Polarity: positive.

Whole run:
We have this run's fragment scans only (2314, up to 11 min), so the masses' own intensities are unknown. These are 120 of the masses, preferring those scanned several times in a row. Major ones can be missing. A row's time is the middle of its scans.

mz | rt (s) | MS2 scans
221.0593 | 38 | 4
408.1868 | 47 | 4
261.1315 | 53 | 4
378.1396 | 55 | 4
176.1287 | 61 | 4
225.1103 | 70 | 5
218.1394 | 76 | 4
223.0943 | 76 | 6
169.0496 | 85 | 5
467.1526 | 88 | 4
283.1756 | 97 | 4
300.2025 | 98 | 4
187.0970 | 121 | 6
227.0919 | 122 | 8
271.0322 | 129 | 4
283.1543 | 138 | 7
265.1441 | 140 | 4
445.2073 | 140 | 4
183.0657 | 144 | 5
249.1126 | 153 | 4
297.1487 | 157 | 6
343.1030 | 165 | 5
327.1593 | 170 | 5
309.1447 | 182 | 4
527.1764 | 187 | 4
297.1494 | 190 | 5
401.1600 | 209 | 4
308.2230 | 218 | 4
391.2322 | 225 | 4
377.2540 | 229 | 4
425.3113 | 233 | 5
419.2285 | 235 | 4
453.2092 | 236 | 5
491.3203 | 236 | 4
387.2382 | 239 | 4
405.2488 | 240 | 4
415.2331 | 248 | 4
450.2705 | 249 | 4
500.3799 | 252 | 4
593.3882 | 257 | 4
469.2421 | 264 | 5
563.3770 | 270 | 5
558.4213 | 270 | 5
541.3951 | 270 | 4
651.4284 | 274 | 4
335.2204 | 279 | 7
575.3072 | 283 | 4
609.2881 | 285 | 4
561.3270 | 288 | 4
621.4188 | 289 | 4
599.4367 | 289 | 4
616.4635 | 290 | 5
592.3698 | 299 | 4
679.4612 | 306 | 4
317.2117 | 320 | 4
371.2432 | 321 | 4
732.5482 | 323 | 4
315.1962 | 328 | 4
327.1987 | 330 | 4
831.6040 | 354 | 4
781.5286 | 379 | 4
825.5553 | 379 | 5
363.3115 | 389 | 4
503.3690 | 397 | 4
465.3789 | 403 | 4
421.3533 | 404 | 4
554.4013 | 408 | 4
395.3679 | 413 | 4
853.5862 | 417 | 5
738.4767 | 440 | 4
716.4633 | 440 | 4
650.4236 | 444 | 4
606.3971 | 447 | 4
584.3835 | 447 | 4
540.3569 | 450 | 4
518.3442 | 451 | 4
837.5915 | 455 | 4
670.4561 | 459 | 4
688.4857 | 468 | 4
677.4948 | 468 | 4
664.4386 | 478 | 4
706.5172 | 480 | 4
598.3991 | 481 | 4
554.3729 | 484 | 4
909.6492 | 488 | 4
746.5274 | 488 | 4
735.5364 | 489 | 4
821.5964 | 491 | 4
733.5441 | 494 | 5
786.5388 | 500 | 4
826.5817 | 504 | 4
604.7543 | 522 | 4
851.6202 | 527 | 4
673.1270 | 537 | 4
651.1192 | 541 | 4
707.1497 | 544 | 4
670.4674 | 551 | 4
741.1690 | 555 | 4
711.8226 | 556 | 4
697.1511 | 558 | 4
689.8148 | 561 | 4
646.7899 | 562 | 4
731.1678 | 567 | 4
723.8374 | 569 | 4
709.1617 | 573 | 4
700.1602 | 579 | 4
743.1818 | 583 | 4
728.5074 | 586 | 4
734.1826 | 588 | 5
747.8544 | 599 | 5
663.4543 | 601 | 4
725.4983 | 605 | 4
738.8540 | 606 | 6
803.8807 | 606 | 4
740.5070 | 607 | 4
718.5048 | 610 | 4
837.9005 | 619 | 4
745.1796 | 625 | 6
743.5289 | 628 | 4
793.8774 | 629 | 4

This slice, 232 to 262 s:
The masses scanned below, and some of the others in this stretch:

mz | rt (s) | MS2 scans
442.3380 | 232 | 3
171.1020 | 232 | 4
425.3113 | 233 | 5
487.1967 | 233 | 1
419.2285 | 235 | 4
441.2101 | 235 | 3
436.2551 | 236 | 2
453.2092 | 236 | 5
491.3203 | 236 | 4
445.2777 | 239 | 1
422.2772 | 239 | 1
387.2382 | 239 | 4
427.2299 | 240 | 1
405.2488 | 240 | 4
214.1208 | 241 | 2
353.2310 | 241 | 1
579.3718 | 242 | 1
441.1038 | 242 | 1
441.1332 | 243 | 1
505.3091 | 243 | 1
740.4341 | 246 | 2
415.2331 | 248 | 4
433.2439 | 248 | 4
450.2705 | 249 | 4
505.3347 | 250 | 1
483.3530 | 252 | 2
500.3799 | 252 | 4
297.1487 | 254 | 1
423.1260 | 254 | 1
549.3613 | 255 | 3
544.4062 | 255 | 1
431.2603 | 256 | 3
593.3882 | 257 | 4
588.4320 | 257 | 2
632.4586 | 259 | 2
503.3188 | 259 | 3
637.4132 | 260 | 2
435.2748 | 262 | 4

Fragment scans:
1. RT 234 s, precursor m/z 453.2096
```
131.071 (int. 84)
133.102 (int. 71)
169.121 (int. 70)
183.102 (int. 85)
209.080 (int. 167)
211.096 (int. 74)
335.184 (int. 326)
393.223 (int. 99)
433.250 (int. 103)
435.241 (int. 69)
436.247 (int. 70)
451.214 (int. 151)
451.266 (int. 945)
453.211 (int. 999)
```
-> Tentative composition C21H34NaO9+.

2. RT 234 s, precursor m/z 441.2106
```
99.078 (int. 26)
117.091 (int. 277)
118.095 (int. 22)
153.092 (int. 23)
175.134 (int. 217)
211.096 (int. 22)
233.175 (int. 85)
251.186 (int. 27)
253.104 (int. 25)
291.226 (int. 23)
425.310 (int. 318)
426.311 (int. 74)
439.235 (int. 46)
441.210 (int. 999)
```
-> Tentative composition C20H34NaO9+. This ion alone may not settle the call.
Peak assignments:
  117.091 C6H13O2+
  153.092 C9H13O2+
  175.134 C9H19O3+
  211.096 C11H15O4+
  233.175 C12H25O4+
  251.186 C12H27O5+
  253.104 C11H18NaO5+
  441.210 C20H34NaO9+ (precursor)

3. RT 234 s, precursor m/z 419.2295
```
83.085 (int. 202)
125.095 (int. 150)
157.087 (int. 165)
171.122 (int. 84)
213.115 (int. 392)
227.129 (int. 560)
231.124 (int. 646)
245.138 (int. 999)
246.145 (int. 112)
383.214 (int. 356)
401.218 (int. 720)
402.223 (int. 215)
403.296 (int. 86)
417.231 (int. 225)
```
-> Tentative composition C21H31N4O5+. This scan alone may not settle the call.
Peak assignments:
  83.085 C6H11+
  213.115 C14H15NO+•
  227.129 C13H15N4+
  245.138 C12H21O5+
  246.145 C10H20N3O4+
  401.218 C21H29N4O4+ (loss of H2O)

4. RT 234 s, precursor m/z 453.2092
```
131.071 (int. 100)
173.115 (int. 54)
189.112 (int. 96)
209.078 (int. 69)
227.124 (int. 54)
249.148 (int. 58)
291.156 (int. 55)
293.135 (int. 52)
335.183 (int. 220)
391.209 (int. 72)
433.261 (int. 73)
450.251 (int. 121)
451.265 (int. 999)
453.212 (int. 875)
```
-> Tentative composition C21H34NaO9+. This ion alone may not settle the call.

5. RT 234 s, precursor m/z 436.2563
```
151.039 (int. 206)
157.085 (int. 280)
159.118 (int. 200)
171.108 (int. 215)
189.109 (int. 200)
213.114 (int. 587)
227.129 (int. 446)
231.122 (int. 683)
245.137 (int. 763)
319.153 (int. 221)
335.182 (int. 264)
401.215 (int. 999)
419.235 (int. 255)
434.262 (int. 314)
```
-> Tentative composition C21H34N5O5+. This ion alone may not settle the call.
Peak assignments:
  151.039 C8H7O3+
  213.114 C12H13N4+
  227.129 C13H15N4+
  231.122 C11H19O5+

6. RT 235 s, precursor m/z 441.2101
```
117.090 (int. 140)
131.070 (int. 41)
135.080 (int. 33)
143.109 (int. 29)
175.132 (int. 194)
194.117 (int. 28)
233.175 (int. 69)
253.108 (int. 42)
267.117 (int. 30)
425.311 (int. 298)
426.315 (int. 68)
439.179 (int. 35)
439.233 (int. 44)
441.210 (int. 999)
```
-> Tentative composition C20H34NaO9+. This ion alone may not settle the call.

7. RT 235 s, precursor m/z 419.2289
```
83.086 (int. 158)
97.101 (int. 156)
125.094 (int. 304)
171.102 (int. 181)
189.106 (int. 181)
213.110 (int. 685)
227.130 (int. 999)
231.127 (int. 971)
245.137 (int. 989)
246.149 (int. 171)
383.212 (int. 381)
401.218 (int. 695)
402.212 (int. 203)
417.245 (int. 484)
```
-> Neutral losses: H2O to 401.218. Low-mass fragments fit 171.102 C9H15O3+, 97.101 C7H13+, 83.086 C6H11+.

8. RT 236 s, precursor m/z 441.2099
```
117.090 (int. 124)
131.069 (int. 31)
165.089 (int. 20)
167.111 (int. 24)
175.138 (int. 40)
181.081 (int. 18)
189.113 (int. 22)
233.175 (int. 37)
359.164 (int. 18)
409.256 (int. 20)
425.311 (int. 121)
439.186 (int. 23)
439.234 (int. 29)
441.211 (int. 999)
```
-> Tentative composition C20H34NaO9+. This ion alone may not settle the call.

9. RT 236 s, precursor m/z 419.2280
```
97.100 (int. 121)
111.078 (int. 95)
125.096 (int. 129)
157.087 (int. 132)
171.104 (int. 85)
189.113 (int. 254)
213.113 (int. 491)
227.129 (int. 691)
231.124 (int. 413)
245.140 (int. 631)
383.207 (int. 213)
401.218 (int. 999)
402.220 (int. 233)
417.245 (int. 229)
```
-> Tentative composition C20H35O9+.
Peak assignments:
  97.100 C7H13+
  125.096 C8H13O+
  157.087 C8H13O3+
  213.113 C11H17O4+
  227.129 C12H19O4+
  231.124 C11H19O5+
  245.140 C12H21O5+
  383.207 C20H31O7+ (loss of 2 H2O)
  401.218 C20H33O8+ (loss of H2O)

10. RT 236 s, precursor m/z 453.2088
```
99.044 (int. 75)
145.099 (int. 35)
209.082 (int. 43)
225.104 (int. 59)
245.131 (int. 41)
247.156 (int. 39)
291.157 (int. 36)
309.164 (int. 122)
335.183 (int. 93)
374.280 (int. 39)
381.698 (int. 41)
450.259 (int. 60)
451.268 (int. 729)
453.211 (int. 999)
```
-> Tentative composition C21H34NaO9+. This ion alone may not settle the call.

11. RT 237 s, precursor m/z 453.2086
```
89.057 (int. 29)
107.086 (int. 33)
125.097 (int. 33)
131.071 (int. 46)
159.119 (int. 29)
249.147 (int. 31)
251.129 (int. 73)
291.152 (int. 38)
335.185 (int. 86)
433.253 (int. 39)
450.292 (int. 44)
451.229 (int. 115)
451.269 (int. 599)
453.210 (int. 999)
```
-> Tentative composition C21H34NaO9+. This ion alone may not settle the call.

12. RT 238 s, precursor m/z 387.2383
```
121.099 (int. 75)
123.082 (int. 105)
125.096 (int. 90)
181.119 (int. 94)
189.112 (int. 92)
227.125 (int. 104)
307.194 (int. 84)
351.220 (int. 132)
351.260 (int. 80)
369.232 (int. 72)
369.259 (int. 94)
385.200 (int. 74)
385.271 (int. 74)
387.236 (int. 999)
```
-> Tentative composition C20H35O7+. This scan alone may not settle the call.

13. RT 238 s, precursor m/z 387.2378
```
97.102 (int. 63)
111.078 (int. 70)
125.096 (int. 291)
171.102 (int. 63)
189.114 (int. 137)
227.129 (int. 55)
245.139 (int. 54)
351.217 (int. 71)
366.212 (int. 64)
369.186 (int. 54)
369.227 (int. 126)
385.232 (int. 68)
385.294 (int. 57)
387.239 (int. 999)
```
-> Tentative composition C20H35O7+.

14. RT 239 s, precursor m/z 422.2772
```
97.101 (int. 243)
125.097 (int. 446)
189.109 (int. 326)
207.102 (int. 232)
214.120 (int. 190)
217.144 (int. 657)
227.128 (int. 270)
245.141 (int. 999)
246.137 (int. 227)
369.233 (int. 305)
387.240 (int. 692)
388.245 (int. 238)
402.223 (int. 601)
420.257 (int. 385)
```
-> Neutral losses: H2O + NH3 to 387.240. Low-mass fragments fit 125.097 C8H13O+, 97.101 C7H13+.

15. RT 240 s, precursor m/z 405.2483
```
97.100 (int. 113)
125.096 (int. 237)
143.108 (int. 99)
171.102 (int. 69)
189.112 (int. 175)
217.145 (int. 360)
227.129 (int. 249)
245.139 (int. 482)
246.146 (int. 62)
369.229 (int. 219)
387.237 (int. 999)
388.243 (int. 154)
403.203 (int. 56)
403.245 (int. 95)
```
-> Tentative composition C20H37O8+.
Peak assignments:
  97.100 C7H13+
  125.096 C8H13O+
  143.108 C8H15O2+
  171.102 C9H15O3+
  189.112 C9H17O4+
  227.129 C12H19O4+
  245.139 C12H21O5+
  369.229 C20H33O6+ (loss of 2 H2O)
  387.237 C20H35O7+ (loss of H2O)

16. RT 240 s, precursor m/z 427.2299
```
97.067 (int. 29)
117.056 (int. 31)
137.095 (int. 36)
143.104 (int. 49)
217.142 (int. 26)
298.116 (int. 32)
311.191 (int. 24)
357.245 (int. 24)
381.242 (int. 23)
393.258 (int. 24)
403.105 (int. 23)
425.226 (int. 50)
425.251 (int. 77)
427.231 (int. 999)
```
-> Tentative composition C20H36NaO8+. This scan alone may not settle the call.

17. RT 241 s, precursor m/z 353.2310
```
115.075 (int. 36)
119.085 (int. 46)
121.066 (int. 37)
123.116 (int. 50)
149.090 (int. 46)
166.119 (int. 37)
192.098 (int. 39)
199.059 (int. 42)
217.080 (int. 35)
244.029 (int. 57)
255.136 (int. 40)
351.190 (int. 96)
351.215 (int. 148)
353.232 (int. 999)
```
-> Tentative composition C20H33O5+. This scan alone may not settle the call.

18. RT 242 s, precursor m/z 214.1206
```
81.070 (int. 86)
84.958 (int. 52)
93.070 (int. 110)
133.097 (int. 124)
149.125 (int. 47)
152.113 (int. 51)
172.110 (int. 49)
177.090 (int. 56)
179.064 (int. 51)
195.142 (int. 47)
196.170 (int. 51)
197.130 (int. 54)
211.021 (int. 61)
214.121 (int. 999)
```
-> Ion formula C12H17NNaO+; adduct and structure open. This ion alone may not settle the call.

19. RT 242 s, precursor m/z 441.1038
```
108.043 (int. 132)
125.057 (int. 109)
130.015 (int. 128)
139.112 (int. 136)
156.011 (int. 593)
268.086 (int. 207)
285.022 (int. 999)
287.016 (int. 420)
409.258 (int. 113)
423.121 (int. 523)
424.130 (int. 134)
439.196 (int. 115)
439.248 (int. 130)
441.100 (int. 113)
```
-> Low-mass fragments fit 139.112 C9H15O+.

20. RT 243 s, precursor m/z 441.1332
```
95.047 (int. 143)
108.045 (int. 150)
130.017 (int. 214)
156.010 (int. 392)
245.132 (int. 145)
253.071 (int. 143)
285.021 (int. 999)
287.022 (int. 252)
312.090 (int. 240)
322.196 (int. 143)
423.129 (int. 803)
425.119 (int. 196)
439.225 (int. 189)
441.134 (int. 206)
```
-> Neutral losses: C5H7NO3 to 312.090. Low-mass fragments fit 108.045 C6H6NO+.

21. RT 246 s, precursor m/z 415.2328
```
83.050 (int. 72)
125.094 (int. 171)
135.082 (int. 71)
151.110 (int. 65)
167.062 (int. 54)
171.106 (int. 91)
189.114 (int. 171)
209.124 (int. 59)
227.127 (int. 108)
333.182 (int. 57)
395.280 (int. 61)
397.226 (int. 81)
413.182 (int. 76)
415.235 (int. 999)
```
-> Ion formula C21H35O8+; adduct and structure open. Possibly formed in the source.

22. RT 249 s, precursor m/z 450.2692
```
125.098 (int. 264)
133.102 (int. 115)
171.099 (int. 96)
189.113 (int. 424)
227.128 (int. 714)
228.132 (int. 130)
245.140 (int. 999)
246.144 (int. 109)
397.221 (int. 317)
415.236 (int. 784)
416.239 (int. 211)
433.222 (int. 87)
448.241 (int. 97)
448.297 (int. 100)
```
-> Tentative composition C21H40NO9+.
Peak assignments:
  133.102 C10H13+
  189.113 C9H17O4+
  227.128 C12H19O4+
  245.140 C12H21O5+
  397.221 C21H33O7+ (loss of 2 H2O + NH3)

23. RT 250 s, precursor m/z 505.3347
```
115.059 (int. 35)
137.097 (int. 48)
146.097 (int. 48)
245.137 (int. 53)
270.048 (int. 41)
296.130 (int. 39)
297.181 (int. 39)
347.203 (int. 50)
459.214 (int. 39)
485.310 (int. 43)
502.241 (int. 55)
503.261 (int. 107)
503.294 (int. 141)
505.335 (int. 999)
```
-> Ion formula C24H50NaO9+; adduct and structure open. This ion alone may not settle the call.

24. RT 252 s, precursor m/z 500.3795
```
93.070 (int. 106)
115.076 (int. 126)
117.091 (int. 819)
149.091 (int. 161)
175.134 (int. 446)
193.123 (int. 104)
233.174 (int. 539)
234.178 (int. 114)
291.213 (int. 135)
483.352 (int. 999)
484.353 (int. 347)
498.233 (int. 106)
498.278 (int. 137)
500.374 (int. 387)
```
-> Tentatively PPG (8), CC(O)COC(C)COC(C)COC(C)COC(C)COC(C)COC(C)COC(C)CO (C24H50O9, [M+NH4]+).
Peak assignments:
  93.070 C7H9+
  115.076 C6H11O2+
  117.091 C6H13O2+
  175.134 C9H19O3+
  193.123 C12H17O2+
  483.352 C24H51O9+ (loss of NH3)
Ranked candidates for C24H50O9 [M+NH4]+:
  PPG (8), CC(O)COC(C)COC(C)COC(C)COC(C)COC(C)COC(C)COC(C)CO (0.52)
  not listed (0.48)

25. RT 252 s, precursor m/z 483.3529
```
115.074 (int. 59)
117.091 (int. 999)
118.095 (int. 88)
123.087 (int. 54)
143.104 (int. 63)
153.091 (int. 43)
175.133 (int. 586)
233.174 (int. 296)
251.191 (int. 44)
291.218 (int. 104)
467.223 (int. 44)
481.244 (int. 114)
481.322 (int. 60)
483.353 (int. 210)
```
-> Elutes with scan 24, and together they fit one molecule, C24H50O9, as [M+NH4]+ there and [M+H]+ here. [M+H]+ of C24H50O9, probably PPG (8), CC(O)COC(C)COC(C)COC(C)COC(C)COC(C)COC(C)COC(C)CO. This scan alone may not settle the call.
Peak assignments:
  117.091 C6H13O2+
  153.091 C9H13O2+
  175.133 C9H19O3+
  483.353 C24H51O9+ (precursor)
Ranked candidates for C24H50O9 [M+H]+:
  PPG (8), CC(O)COC(C)COC(C)COC(C)COC(C)COC(C)COC(C)COC(C)CO (0.77)
  CC(O)COC(C)COC(C)COC(C)COCC(C)OCC(C)OCC(C)OCC(C)O (0.03)
  not listed (0.20)

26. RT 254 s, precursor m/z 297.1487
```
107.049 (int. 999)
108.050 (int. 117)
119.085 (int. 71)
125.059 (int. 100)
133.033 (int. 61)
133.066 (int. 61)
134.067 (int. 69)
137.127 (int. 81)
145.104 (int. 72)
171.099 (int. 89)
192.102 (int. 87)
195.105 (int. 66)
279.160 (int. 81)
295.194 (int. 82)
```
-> C19H21O3+; most likely C19H20O3 as [M+H]+. No structure assigned.
Peak assignments:
  107.049 C7H7O+
  119.085 C9H11+
  125.059 C7H9O2+
  133.066 C9H9O+
Ranked candidates for C19H20O3 [M+H]+:
  Platyphyllenone, O=C(C=CCCc1ccc(O)cc1)CCc1ccc(O)cc1 (0.21)
  not listed (0.79)

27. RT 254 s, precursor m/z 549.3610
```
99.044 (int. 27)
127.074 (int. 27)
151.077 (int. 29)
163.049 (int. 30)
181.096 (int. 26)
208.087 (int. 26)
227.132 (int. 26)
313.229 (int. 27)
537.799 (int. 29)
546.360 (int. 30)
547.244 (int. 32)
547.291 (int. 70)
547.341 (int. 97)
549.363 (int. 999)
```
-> Low-mass fragments fit 99.044 C5H7O2+.

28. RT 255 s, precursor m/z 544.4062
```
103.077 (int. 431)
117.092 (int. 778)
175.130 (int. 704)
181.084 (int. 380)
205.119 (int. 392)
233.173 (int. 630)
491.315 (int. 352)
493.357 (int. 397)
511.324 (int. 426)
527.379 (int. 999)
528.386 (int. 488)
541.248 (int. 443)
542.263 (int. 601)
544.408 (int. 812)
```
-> No annotation.

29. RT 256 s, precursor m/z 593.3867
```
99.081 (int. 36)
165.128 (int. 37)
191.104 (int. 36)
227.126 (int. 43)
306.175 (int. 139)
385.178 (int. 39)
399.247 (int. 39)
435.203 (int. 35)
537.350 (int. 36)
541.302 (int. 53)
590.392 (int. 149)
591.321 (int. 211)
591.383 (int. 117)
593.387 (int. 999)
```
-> Low-mass fragments fit 165.128 C11H17O+, 99.081 C6H11O+.

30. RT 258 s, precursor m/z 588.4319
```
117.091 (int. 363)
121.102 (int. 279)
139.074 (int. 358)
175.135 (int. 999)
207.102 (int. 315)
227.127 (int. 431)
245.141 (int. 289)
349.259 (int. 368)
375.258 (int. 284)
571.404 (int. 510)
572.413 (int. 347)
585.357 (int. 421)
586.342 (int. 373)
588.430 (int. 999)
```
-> Neutral losses: NH3 to 571.404.

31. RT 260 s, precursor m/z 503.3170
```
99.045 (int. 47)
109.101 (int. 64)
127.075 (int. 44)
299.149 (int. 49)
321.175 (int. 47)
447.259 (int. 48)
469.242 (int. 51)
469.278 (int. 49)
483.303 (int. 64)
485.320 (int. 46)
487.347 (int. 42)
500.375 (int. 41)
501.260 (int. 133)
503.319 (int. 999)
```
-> Low-mass fragments fit 109.101 C8H13+, 99.045 C5H7O2+.

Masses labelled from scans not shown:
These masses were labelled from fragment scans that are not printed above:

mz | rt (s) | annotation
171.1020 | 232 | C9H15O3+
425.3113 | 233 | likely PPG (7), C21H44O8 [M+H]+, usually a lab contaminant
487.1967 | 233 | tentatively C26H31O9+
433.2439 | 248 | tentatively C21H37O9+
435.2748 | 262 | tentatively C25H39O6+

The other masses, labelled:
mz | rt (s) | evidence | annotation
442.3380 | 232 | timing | probably [M+NH4]+ of the molecule that gives 425.3113 (likely PPG (7)), usually a lab contaminant
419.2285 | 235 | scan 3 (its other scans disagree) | tentatively C21H31N4O5+
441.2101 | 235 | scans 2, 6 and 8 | tentatively C20H34NaO9+
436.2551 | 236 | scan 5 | tentatively C21H34N5O5+
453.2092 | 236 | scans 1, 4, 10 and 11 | tentatively C21H34NaO9+
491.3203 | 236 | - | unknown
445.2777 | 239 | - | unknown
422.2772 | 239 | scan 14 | unknown
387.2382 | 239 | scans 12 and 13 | tentatively C20H35O7+
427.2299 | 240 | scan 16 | tentatively C20H36NaO8+
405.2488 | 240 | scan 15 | tentatively C20H37O8+
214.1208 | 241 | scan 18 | probably C12H17NNaO+
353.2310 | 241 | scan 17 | tentatively C20H33O5+
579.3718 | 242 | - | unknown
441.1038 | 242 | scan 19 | unknown
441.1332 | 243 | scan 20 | unknown
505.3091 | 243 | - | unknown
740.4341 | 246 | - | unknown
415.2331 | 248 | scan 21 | probably C21H35O8+
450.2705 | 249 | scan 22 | tentatively C21H40NO9+
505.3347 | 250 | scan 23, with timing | probably [M+Na]+ of the molecule that gives 483.3530 (likely PPG (8)), usually a lab contaminant
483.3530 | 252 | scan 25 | likely PPG (8), C24H50O9 [M+H]+, usually a lab contaminant
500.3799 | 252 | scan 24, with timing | probably [M+NH4]+ of the molecule that gives 483.3530 (likely PPG (8)), usually a lab contaminant
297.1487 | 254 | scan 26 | probably C19H20O3 [M+H]+
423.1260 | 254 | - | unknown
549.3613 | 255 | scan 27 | unknown
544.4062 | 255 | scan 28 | unknown
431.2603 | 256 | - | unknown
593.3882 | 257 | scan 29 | unknown
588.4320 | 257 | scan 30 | unknown
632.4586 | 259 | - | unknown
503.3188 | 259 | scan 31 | unknown
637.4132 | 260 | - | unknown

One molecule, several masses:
- At 233 s, 2 masses probably come from one molecule, likely PPG (7) (C21H44O8), usually a lab contaminant: 425.3113 [M+H]+ and 442.3380 [M+NH4]+.
- At 252 s, 3 masses probably come from one molecule, likely PPG (8) (C24H50O9), usually a lab contaminant: 483.3530 [M+H]+, 505.3347 [M+Na]+ and 500.3799 [M+NH4]+.